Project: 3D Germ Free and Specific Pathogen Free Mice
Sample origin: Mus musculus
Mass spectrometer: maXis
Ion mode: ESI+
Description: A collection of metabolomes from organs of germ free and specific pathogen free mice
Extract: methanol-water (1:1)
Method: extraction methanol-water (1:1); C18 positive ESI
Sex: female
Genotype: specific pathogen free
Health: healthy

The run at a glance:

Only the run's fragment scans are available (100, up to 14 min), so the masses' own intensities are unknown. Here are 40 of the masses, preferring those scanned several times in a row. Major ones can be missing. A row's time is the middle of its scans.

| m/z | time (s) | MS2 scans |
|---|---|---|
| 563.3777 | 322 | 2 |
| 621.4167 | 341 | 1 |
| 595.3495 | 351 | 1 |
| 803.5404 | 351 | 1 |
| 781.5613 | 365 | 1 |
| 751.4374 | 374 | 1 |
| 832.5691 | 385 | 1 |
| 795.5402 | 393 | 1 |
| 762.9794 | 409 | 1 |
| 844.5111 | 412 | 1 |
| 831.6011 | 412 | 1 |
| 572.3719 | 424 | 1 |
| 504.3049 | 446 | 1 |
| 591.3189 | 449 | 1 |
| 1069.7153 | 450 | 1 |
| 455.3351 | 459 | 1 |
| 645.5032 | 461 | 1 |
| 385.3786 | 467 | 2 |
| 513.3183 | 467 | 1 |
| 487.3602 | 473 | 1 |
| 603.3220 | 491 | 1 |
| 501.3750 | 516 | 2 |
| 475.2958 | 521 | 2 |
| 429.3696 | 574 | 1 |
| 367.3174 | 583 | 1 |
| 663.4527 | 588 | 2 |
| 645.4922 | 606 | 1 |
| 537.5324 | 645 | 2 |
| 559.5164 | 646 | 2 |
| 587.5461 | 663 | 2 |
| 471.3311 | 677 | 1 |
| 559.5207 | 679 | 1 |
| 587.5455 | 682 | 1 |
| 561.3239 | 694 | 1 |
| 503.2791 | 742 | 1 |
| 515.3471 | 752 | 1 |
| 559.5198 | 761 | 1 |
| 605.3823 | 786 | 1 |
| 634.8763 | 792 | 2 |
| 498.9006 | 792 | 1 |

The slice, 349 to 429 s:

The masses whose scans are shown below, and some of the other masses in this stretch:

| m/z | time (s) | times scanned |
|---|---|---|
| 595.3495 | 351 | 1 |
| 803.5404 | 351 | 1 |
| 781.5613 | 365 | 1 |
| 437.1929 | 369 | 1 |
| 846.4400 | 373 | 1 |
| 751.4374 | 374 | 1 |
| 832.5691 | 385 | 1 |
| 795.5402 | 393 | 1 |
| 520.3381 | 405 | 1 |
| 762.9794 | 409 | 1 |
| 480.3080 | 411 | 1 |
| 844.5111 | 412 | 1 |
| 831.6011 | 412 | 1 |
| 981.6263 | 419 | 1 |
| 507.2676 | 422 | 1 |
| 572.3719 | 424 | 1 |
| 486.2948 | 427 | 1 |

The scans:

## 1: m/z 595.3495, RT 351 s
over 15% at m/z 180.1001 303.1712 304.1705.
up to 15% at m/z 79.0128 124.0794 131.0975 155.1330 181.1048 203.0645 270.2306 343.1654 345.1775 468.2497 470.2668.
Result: Best ion formula, uncertain: C33H47N4O6+. Class: Tetrapyrroles and derivatives.
Assigned peaks:
303.1712 C17H23N2O3+
304.1705 C21H22NO+
343.1654 C19H23N2O4+
345.1775 C14H25N4O6+
468.2497 C26H34N3O5+

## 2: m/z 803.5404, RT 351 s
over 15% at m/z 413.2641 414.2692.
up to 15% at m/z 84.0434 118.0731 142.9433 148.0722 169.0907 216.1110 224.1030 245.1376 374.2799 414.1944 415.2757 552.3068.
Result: Best ion formula, uncertain: C48H76NaO8+. A better scan would help confirm this.
Assigned peaks:
245.1376 C12H21O5+
413.2641 C24H38NaO4+

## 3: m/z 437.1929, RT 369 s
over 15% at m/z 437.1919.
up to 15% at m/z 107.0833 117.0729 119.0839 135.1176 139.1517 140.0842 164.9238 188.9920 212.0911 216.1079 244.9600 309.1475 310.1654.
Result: Best ion formula, uncertain: C24H30NaO6+. A better scan would help confirm this.

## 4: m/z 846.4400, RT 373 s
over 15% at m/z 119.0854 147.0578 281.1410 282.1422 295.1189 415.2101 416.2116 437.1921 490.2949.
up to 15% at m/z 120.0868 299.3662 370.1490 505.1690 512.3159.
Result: Best ion formula, uncertain: C48H64NO12+. This ion alone may not settle the call.
Assigned peaks:
119.0854 C9H11+
281.1410 C18H19NO2+•
295.1189 C15H19O6+
370.1490 C17H24NO8+
415.2101 C24H31O6+
437.1921 C33H25O+
490.2949 C31H40NO4+
505.1690 C25H29O11+
512.3159 C34H42NO3+

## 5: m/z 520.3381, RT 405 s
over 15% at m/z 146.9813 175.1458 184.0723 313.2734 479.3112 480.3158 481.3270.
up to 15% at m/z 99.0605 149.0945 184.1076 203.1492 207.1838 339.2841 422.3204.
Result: The ion is C26H51NO7P+. A better scan would help confirm this.
Assigned peaks:
184.0723 C5H15NO4P+
313.2734 C19H37O3+
479.3112 C24H48O7P+ (loss of C2H3N)
481.3270 C24H50O7P+ (loss of C2HN)

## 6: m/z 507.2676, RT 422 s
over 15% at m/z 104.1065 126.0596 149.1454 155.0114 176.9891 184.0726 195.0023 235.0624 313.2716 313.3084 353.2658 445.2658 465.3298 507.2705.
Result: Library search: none. No formula scored well. Small ions: 104.1065 C5H14NO+. Commonly read as 104.1065 (choline), though other structures fit.

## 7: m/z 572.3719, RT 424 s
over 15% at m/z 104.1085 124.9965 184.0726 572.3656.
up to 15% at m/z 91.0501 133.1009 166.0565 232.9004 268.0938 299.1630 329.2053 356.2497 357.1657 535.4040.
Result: C30H55NO7P+; most likely C30H54NO7P as [M+H]+. No structure assigned. Class: Glycerophospholipids.
Assigned peaks:
133.1009 C10H13+
184.0726 C5H15NO4P+
268.0938 C9H19NO6P+
572.3656 C30H55NO7P+ precursor

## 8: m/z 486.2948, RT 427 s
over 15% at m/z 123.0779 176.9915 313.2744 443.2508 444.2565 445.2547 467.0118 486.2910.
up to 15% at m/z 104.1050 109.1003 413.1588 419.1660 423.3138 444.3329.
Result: Best ion formula, uncertain: C23H46NNaO6P+.

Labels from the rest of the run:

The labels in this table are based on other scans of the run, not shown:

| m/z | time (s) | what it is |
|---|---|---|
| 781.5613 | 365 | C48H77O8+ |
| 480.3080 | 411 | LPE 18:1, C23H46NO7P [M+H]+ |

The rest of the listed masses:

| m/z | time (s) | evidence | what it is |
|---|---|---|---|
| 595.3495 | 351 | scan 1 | tentatively C33H47N4O6+ |
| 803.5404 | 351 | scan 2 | tentatively C48H76NaO8+ |
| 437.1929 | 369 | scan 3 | tentatively C24H30NaO6+ |
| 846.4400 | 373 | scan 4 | tentatively C48H64NO12+ |
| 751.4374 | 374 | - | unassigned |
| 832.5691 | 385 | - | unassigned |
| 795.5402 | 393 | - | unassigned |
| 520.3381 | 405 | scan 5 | probably C26H51NO7P+ |
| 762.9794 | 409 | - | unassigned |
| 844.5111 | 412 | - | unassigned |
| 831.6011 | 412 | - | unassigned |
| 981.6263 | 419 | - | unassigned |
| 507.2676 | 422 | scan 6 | unassigned |
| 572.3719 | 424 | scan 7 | probably C30H54NO7P [M+H]+ |
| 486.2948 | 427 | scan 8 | tentatively C23H46NNaO6P+ |